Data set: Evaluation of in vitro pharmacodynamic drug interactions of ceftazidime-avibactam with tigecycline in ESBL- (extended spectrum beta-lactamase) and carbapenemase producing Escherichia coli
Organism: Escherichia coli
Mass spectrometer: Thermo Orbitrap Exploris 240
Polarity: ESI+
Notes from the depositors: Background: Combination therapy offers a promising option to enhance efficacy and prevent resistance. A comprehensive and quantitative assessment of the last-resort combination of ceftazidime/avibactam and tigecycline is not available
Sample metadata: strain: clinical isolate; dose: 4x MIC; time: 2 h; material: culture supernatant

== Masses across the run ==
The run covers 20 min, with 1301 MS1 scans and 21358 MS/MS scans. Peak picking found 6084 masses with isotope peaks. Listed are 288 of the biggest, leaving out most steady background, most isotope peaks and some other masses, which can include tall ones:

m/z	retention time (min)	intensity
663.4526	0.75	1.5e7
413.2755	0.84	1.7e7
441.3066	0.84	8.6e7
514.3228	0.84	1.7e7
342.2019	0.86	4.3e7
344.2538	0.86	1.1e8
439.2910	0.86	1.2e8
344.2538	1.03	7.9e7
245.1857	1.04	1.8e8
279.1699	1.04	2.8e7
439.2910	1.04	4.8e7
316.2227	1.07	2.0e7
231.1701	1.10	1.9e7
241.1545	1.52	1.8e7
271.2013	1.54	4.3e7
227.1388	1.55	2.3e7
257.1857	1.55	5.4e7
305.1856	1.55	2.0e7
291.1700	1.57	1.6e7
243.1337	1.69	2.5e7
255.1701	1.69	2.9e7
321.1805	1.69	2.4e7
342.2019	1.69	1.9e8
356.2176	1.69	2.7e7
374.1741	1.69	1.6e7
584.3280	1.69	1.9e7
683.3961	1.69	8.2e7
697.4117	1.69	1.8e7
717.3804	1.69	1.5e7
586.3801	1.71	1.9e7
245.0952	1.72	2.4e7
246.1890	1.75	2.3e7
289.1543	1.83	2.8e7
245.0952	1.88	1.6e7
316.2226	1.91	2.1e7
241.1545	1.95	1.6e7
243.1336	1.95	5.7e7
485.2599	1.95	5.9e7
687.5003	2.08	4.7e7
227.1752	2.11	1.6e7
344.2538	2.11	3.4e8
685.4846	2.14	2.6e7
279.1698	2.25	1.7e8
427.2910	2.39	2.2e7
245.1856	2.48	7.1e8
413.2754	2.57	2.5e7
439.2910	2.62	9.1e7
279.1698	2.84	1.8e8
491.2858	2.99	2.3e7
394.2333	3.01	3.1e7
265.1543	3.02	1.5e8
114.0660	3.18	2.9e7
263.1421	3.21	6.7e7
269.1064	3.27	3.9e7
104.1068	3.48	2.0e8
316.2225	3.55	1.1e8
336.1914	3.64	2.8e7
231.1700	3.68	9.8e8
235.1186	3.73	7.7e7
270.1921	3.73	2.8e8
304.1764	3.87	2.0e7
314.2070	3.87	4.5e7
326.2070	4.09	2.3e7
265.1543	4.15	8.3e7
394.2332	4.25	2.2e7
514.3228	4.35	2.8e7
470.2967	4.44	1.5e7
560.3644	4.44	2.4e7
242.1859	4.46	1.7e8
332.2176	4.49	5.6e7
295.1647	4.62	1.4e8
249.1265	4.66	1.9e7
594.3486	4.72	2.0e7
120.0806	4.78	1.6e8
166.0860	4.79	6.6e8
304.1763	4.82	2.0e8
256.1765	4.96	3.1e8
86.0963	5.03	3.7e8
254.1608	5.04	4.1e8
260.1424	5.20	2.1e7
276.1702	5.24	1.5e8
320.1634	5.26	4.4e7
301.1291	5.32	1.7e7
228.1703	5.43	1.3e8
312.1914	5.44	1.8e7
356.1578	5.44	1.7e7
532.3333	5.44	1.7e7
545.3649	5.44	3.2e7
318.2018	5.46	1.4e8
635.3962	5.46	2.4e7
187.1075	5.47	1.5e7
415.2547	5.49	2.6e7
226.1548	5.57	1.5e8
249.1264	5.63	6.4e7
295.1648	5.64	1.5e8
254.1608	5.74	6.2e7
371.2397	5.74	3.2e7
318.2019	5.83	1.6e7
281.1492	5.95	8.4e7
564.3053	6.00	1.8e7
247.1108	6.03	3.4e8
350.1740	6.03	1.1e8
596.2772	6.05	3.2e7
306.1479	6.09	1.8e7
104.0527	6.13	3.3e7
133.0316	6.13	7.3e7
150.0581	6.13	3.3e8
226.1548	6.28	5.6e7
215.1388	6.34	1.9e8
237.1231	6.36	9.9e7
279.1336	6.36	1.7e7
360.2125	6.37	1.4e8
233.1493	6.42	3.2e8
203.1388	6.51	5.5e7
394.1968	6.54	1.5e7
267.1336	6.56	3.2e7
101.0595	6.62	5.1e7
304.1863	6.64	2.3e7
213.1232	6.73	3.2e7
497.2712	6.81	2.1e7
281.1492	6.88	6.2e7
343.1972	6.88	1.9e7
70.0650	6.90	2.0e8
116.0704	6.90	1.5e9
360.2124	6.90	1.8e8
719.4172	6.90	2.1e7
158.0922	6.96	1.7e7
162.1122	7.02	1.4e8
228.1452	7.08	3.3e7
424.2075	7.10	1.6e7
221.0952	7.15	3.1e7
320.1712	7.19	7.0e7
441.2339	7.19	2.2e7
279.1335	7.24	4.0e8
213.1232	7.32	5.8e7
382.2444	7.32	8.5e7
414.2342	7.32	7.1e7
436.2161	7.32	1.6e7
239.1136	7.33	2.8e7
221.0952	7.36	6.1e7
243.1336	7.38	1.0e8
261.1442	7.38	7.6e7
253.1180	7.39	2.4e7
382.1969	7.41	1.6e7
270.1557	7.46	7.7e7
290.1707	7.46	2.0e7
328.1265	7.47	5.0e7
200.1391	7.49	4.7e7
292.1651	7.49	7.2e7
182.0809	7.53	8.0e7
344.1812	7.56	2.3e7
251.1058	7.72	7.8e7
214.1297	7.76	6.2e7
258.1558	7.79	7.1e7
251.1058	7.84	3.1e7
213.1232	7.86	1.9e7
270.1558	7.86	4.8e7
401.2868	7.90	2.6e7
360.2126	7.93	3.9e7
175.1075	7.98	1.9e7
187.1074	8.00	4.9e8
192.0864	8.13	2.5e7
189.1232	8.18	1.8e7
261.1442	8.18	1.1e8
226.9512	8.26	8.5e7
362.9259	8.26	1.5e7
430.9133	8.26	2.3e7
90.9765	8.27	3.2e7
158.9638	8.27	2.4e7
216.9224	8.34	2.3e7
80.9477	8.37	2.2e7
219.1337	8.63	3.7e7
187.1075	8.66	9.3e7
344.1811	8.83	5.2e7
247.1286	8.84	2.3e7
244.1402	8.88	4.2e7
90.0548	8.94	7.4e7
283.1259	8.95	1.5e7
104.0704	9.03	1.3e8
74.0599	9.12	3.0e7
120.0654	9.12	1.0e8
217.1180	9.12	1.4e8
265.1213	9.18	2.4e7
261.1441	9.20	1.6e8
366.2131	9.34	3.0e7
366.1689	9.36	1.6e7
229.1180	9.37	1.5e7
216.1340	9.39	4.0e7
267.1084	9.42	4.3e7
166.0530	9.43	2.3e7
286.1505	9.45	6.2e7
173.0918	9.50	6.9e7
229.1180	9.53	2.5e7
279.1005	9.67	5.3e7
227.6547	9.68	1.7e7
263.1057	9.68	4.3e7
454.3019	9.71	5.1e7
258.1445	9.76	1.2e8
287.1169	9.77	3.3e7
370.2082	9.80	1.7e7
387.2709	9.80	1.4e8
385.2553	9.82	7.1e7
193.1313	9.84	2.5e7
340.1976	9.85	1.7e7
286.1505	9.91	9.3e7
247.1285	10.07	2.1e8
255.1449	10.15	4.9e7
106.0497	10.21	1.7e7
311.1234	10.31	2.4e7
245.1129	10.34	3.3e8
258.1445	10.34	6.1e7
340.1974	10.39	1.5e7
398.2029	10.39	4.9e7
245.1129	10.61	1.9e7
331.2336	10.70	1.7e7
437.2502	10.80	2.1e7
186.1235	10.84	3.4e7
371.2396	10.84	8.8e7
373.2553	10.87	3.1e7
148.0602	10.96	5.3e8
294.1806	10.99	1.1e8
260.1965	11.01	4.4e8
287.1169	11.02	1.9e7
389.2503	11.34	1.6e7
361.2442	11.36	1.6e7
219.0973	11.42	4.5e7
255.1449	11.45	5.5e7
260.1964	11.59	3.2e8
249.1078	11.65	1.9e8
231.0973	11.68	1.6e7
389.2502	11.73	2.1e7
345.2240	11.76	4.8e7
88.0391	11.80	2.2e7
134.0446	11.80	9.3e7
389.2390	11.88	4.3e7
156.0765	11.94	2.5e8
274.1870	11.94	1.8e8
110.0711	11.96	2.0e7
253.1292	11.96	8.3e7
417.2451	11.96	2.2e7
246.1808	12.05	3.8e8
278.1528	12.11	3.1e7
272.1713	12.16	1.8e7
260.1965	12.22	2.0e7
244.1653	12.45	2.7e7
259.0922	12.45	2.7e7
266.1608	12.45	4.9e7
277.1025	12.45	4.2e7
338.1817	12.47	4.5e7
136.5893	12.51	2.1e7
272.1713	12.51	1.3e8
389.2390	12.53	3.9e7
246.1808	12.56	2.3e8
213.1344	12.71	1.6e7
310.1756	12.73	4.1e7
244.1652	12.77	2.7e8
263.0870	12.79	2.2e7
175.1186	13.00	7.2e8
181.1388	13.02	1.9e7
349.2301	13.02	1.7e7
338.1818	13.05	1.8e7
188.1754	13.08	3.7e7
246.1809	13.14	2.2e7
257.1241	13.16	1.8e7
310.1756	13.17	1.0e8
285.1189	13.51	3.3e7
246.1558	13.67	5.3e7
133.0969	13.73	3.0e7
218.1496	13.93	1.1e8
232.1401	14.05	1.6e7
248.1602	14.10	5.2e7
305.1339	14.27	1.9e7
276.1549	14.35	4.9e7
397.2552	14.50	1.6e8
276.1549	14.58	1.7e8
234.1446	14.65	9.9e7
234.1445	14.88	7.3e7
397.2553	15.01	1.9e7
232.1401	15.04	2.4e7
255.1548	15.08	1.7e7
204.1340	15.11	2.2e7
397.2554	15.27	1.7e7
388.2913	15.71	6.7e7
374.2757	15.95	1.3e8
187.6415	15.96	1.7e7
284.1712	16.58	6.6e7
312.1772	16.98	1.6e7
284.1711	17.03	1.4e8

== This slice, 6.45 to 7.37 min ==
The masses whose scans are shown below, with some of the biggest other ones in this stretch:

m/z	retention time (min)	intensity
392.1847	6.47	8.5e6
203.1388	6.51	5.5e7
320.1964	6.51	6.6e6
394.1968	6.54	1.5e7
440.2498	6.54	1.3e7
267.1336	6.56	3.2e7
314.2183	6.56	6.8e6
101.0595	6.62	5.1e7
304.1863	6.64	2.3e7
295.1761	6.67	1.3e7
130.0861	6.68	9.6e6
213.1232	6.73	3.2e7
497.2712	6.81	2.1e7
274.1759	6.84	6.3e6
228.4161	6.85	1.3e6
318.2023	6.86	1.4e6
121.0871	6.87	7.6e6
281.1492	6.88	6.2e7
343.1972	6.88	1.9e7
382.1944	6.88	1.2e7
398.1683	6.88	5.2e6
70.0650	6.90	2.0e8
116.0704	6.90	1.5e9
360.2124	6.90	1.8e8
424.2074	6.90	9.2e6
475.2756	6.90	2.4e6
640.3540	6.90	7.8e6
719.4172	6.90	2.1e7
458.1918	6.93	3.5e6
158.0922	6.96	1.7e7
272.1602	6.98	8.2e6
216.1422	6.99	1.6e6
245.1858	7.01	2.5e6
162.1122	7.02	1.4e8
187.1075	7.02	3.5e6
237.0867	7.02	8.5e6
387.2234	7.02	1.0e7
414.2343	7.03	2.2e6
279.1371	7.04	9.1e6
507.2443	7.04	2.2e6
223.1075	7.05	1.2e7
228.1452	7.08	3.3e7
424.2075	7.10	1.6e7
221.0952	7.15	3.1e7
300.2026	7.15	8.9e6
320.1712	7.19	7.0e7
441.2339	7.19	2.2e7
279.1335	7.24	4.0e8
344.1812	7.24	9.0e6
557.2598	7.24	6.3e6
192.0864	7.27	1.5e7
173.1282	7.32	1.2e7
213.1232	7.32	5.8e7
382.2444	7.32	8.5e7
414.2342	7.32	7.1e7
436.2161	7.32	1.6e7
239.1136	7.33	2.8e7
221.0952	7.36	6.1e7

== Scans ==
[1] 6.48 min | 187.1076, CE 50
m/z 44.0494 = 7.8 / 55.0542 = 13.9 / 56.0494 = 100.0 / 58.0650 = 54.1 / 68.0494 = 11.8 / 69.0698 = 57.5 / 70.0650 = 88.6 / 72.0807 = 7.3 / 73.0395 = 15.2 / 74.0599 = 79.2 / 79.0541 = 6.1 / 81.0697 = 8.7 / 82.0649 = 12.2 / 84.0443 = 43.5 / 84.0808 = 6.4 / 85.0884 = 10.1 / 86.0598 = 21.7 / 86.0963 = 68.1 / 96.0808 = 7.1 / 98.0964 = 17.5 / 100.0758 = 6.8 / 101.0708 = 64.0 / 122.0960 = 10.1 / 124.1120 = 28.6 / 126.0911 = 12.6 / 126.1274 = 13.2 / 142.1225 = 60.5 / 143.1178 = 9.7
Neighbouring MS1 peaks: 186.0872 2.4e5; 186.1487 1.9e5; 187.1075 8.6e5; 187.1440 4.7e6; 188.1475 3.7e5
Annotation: Fragment formulas: 74.0599 C3H8NO+, 70.0650 C4H8N+, 56.0494 C3H6N+. Ion formula C8H15N2O3+; adduct and structure open.

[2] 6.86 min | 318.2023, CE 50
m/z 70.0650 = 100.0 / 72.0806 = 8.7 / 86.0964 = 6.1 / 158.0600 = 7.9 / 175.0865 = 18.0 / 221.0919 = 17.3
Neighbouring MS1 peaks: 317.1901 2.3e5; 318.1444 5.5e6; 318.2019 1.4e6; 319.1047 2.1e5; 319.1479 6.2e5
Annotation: By mass alone: 86.0964 C5H12N+, 72.0806 C4H10N+, 70.0650 C4H8N+. Often a marker: 70.0650 (proline immonium); isomers are possible. The spectrum may be mixed.

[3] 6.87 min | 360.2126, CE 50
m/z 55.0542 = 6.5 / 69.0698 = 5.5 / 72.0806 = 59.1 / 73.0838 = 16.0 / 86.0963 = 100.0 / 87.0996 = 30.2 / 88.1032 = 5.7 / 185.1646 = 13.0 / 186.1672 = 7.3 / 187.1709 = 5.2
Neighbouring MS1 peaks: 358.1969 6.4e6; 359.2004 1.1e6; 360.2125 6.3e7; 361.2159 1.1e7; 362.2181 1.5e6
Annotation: Fragments: 185.1646 C10H21N2O+, 86.0963 C5H12N+, 72.0806 C4H10N+, 69.0698 C5H9+, 55.0542 C4H7+. Tentatively Ile-Val-Glu, CCC(C)C(N)C(=O)NC(C(=O)NC(CCC(=O)O)C(=O)O)C(C)C or a related isomer (C16H29N3O6, [M+H]+). Class: Polypeptides.
Chance of each structure for C16H29N3O6 [M+H]+: Ile-Val-Glu, CCC(C)C(N)C(=O)NC(C(=O)NC(CCC(=O)O)C(=O)O)C(C)C (40%); Leu-Val-Glu, CC(C)CC(N)C(=O)NC(C(=O)NC(CCC(=O)O)C(=O)O)C(C)C (6%); Val-Ile-Glu, CCC(C)C(NC(=O)C(N)C(C)C)C(=O)NC(CCC(=O)O)C(=O)O (4%); none of these (50%)

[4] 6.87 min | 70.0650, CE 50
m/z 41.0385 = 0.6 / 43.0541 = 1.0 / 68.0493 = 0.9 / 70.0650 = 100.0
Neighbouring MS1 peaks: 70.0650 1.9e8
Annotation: Peaks explained: 43.0541 C3H7+, 41.0385 C3H5+. Ion formula C4H8N+; adduct and structure open.

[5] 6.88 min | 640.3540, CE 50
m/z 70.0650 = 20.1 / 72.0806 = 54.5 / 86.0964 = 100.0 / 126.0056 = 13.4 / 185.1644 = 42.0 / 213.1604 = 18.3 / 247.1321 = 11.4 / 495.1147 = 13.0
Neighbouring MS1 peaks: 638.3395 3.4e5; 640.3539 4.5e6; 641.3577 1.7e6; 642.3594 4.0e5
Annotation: By mass alone: 86.0964 C5H12N+, 72.0806 C4H10N+, 70.0650 C4H8N+. Often a marker: 86.0964 (leucine or isoleucine immonium), 70.0650 (proline immonium); isomers are possible.

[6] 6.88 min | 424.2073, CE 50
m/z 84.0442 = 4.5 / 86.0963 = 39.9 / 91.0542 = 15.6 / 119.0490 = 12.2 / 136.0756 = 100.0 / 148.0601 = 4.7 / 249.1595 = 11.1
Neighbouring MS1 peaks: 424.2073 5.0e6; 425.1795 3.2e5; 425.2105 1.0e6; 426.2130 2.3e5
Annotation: Assigned product ions: 136.0756 C8H10NO+, 86.0963 C5H12N+. Tentatively Tyr-Ile-Glu, CCC(C)C(NC(=O)C(N)Cc1ccc(O)cc1)C(=O)NC(CCC(=O)O)C(=O)O or a related isomer (C20H29N3O7, [M+H]+). Class: Polypeptides.

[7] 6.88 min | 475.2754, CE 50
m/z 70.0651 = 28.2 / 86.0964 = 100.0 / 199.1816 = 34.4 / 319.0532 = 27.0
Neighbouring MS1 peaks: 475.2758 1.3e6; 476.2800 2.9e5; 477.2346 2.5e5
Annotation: Ion formula probably C21H39N4O8+. A better scan would help confirm this.

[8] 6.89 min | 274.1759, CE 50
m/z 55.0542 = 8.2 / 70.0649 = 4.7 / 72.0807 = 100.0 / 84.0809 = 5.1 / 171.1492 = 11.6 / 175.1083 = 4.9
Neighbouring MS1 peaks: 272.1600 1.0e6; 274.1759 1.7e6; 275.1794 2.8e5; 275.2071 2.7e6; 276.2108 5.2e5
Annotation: Assigned ions: 171.1492 C9H19N2O+, 72.0807 C4H10N+, 55.0542 C4H7+. Tentatively Val-Val-Gly, CC(C)C(N)C(=O)NC(C(=O)NCC(=O)O)C(C)C or a related isomer (C12H23N3O4, [M+H]+).

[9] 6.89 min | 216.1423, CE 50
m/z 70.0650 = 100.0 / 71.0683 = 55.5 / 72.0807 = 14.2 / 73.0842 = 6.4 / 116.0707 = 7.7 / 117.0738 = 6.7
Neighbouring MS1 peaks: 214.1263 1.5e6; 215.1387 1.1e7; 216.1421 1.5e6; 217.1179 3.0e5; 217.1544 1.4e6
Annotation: Likely H-Pro-Val-OH, CC(C)C(NC(=O)C1CCCN1)C(=O)O or a close isomer (C10H18N2O3, [M+H]+). Class: Carboxylic acids and derivatives. The selected precursor is its M+1 isotope peak.

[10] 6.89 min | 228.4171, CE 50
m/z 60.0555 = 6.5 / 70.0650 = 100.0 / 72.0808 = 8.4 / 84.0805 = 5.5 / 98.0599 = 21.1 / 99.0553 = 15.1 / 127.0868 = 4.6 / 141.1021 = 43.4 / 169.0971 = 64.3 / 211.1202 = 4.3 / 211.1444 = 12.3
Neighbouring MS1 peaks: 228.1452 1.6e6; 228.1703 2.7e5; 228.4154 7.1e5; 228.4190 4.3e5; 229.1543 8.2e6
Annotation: Unknown. The spectrum may be mixed.

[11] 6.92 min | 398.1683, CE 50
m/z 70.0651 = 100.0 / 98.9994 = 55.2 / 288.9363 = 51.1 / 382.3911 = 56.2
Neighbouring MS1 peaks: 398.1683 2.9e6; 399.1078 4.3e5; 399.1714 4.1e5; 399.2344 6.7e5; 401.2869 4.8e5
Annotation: Elutes with scan 3, and together they fit one molecule, C16H29N3O6, as [M+H]+ there and [M+K]+ here. So this ion is probably C16H29KN3O6+.

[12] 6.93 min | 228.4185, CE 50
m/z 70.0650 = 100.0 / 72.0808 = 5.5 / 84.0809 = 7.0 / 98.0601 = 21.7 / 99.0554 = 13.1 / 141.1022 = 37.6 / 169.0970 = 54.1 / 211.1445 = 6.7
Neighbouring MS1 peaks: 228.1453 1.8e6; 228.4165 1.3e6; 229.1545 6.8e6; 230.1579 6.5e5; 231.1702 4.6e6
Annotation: Unassigned. The spectrum may be mixed.

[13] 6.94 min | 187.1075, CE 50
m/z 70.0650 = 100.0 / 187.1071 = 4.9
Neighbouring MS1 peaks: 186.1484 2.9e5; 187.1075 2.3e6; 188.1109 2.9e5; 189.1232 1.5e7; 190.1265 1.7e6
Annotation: Ion formula C8H15N2O3+; adduct and structure open. May be an in-source fragment.

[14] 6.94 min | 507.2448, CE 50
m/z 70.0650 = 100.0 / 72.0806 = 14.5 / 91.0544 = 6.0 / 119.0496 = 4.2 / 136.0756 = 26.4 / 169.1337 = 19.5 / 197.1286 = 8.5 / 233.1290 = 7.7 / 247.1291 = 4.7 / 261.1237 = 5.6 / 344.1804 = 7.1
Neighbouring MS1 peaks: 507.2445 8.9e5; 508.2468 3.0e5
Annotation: Assigned product ions: 136.0756 C8H10NO+, 70.0650 C4H8N+. C24H35N4O8+; most likely C24H34N4O8 as [M+H]+. No structure assigned. Class: Polypeptides.
Chance of each structure for C24H34N4O8 [M+H]+: CC(C)C(NC(=O)C1CCCN1C(=O)C(N)Cc1ccc(O)cc1)C(=O)NC(CCC(=O)O)C(=O)O (in silico) (21%); none of these (79%)

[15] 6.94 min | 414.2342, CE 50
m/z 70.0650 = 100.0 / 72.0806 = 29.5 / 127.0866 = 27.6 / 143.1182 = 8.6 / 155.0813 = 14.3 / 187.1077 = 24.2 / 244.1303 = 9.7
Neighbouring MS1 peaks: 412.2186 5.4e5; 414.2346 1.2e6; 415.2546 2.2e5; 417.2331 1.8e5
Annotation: Fragment formulas: 72.0806 C4H10N+, 70.0650 C4H8N+. Tentatively CC(N)C(=O)NC(C(=O)NCC(=O)N1CCCC1C(=O)NC(C)C(=O)O)C(C)C or a related isomer (C18H31N5O6, [M+H]+). Class: Polypeptides.
Chance of each structure for C18H31N5O6 [M+H]+: CC(N)C(=O)NC(C(=O)NCC(=O)N1CCCC1C(=O)NC(C)C(=O)O)C(C)C (39%); CC(NC(=O)C1CCCN1C(=O)CNC(=O)C(C)NC(=O)C(N)C(C)C)C(=O)O (in silico) (3%); none of these (58%)

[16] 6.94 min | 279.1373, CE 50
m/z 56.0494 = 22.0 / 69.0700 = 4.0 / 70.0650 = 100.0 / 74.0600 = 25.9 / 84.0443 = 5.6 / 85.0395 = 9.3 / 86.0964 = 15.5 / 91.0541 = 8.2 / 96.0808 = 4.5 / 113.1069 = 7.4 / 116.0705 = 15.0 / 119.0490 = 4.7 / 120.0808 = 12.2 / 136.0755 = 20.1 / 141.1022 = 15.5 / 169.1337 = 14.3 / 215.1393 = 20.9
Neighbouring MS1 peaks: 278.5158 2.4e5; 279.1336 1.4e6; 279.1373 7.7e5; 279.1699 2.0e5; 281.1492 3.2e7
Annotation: Assigned product ions: 74.0600 C3H8NO+, 70.0650 C4H8N+, 56.0494 C3H6N+. C11H23N2O4S+; most likely C11H22N2O4S as [M+H]+. No structure assigned. Class: Carboxylic acids and derivatives.

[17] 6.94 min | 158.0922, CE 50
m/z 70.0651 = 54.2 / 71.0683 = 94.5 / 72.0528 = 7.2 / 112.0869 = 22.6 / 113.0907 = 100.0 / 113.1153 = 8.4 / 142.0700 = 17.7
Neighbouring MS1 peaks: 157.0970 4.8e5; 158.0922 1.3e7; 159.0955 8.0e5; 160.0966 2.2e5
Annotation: Fragments: 112.0869 C5H10N3+, 70.0651 C4H8N+. C6H12N3O2+; most likely C6H11N3O2 as [M+H]+. No structure assigned. Some main peaks are unassigned, so the spectrum may be mixed.

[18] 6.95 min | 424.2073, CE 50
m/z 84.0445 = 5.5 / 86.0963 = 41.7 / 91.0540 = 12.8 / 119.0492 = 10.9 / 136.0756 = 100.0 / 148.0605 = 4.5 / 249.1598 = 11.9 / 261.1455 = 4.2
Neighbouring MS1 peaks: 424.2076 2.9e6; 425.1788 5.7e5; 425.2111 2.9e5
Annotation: Assigned product ions: 249.1598 C14H21N2O2+, 136.0756 C8H10NO+, 91.0540 C7H7+, 86.0963 C5H12N+. Tentatively Tyr-Ile-Glu, CCC(C)C(NC(=O)C(N)Cc1ccc(O)cc1)C(=O)NC(CCC(=O)O)C(=O)O or a related isomer (C20H29N3O7, [M+H]+). Class: Polypeptides.

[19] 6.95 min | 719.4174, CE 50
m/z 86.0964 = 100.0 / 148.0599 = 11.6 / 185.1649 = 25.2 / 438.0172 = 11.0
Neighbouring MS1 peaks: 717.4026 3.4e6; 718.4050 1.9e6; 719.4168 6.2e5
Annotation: Appears at about the same time as scan 3, and the two masses fit one molecule, C16H29N3O6, as [M+H]+ there and [2M+H]+ here. So this ion is probably C32H59N6O12+.

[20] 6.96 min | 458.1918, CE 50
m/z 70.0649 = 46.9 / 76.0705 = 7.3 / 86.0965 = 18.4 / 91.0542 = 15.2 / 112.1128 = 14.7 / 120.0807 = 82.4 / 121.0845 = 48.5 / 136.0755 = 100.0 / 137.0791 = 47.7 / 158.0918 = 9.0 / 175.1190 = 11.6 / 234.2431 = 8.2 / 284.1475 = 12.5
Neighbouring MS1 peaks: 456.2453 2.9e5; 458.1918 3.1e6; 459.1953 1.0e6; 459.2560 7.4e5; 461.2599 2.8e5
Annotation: Fragment formulas: 136.0755 C8H10NO+, 120.0807 C8H10N+, 70.0649 C4H8N+. C23H28N3O7+; most likely C23H27N3O7 as [M+H]+. No structure assigned.
Chance of each structure for C23H27N3O7 [M+H]+: Phe-Tyr-Glu, NC(Cc1ccccc1)C(=O)NC(Cc1ccc(O)cc1)C(=O)NC(CCC(=O)O)C(=O)O (10%); Tyr-Phe-Glu, NC(Cc1ccc(O)cc1)C(=O)NC(Cc1ccccc1)C(=O)NC(CCC(=O)O)C(=O)O (4%); none of these (86%)

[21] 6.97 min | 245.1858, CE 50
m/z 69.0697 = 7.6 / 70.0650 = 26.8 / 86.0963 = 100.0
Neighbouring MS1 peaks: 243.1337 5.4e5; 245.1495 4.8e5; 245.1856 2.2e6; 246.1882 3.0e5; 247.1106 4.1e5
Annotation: Assigned ions: 86.0963 C5H12N+, 70.0650 C4H8N+. Tentatively H-Leu-Ile-OH, CCC(C)C(NC(=O)C(N)CC(C)C)C(=O)O or a related isomer (C12H24N2O3, [M+H]+). Class: Carboxylic acids and derivatives.

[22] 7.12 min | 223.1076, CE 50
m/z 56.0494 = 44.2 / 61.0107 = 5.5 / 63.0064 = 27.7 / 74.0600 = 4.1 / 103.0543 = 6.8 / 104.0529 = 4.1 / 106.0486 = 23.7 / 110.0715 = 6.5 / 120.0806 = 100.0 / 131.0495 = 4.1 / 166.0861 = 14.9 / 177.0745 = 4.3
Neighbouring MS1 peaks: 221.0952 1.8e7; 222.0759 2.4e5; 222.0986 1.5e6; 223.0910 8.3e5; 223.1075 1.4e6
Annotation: Peaks explained: 166.0861 C9H12NO2+, 131.0495 C9H7O+, 120.0806 C8H10N+, 103.0543 C8H7+, 74.0600 C3H8NO+, 56.0494 C3H6N+. Tentatively Glycyl-phenylalanine, NCC(=O)NC(Cc1ccccc1)C(=O)O or a related isomer (C11H14N2O3, [M+H]+). Class: Carboxylic acids and derivatives.

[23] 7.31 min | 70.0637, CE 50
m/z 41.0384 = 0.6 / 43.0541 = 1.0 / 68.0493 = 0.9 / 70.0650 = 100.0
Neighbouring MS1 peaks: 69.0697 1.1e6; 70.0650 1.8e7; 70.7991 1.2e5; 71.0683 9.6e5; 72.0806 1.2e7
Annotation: Fragments: 43.0541 C3H7+, 41.0384 C3H5+. Ion formula probably C4H8N+.

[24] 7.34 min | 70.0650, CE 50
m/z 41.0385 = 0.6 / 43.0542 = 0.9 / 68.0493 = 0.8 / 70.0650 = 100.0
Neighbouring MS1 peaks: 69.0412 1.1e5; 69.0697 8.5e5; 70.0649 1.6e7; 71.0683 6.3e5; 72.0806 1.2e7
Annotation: Assigned ions: 43.0542 C3H7+, 41.0385 C3H5+. Ion formula C4H8N+; adduct and structure open. May be an in-source fragment.

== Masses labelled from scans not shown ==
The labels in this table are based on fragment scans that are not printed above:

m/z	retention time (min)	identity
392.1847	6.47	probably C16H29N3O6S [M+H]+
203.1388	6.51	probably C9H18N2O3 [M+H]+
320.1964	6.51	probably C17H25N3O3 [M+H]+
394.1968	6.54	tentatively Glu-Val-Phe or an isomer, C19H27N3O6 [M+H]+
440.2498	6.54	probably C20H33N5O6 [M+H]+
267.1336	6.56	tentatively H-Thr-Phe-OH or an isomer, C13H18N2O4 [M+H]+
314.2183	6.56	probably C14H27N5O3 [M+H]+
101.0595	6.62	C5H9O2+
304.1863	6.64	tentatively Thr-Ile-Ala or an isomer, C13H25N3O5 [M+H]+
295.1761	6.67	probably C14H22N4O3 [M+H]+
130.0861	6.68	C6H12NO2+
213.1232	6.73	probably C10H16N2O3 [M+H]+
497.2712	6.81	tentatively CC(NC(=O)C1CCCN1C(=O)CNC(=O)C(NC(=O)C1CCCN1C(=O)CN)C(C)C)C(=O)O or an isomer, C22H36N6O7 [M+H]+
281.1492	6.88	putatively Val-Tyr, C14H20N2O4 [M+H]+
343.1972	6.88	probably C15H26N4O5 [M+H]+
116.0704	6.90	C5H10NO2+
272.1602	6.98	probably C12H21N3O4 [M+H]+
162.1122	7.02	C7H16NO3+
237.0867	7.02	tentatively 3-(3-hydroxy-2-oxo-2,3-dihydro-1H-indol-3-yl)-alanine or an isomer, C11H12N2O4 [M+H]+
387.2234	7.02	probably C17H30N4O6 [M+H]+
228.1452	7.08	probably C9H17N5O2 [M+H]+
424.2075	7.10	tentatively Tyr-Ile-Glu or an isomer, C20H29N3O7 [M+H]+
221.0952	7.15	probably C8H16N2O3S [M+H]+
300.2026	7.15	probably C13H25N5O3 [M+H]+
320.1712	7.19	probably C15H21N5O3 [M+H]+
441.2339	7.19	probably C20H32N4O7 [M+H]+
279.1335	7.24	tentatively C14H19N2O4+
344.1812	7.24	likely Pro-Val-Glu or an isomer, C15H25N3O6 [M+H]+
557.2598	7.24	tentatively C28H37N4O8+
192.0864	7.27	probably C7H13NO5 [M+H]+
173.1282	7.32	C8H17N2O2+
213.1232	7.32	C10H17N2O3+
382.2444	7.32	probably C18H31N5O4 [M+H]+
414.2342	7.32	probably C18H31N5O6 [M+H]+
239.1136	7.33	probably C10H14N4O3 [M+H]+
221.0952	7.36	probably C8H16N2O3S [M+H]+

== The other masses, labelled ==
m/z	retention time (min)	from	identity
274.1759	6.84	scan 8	tentatively Val-Val-Gly or an isomer, C12H23N3O4 [M+H]+
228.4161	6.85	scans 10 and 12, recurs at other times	unknown (perhaps background, or a peak's tail)
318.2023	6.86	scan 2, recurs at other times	unknown (perhaps background, or a peak's tail)
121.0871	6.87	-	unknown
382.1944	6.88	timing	probably [M+Na]+ of the molecule that gives 360.2124 (tentatively Ile-Val-Glu or an isomer)
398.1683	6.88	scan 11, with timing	probably [M+K]+ of the molecule that gives 360.2124 (tentatively Ile-Val-Glu or an isomer)
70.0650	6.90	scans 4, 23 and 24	C4H8N+
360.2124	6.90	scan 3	tentatively Ile-Val-Glu or an isomer, C16H29N3O6 [M+H]+
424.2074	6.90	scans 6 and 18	tentatively Tyr-Ile-Glu or an isomer, C20H29N3O7 [M+H]+
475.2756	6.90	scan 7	tentatively C21H39N4O8+
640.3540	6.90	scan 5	unknown
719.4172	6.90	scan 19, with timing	probably [2M+H]+ of the molecule that gives 360.2124 (tentatively Ile-Val-Glu or an isomer)
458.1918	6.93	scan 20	probably C23H27N3O7 [M+H]+
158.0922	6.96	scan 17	probably C6H11N3O2 [M+H]+ (the spectrum may be mixed)
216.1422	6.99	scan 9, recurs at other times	perhaps an isotope peak of C10H19N2O3+ (perhaps background, or a peak's tail)
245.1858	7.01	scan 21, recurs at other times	tentatively H-Leu-Ile-OH or an isomer, C12H24N2O3 [M+H]+ (perhaps background, or a peak's tail)
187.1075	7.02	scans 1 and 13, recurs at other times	C8H15N2O3+ (perhaps background, or a peak's tail)
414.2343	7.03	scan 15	tentatively CC(N)C(=O)NC(C(=O)NCC(=O)N1CCCC1C(=O)NC(C)C(=O)O)C(C)C or an isomer, C18H31N5O6 [M+H]+
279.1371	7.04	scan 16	probably C11H22N2O4S [M+H]+
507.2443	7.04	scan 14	probably C24H34N4O8 [M+H]+
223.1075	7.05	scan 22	tentatively Glycyl-phenylalanine or an isomer, C11H14N2O3 [M+H]+
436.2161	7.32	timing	probably [M+Na]+ of the molecule that gives 414.2342 (C18H31N5O6)

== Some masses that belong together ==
- At 6.90 min, 4 masses probably come from one molecule, tentatively Ile-Val-Glu or an isomer (C16H29N3O6): 360.2124 [M+H]+, 382.1944 [M+Na]+, 398.1683 [M+K]+ and 719.4172 [2M+H]+.
- At 7.32 min, 2 masses probably come from one molecule, C18H31N5O6: 414.2342 [M+H]+ and 436.2161 [M+Na]+.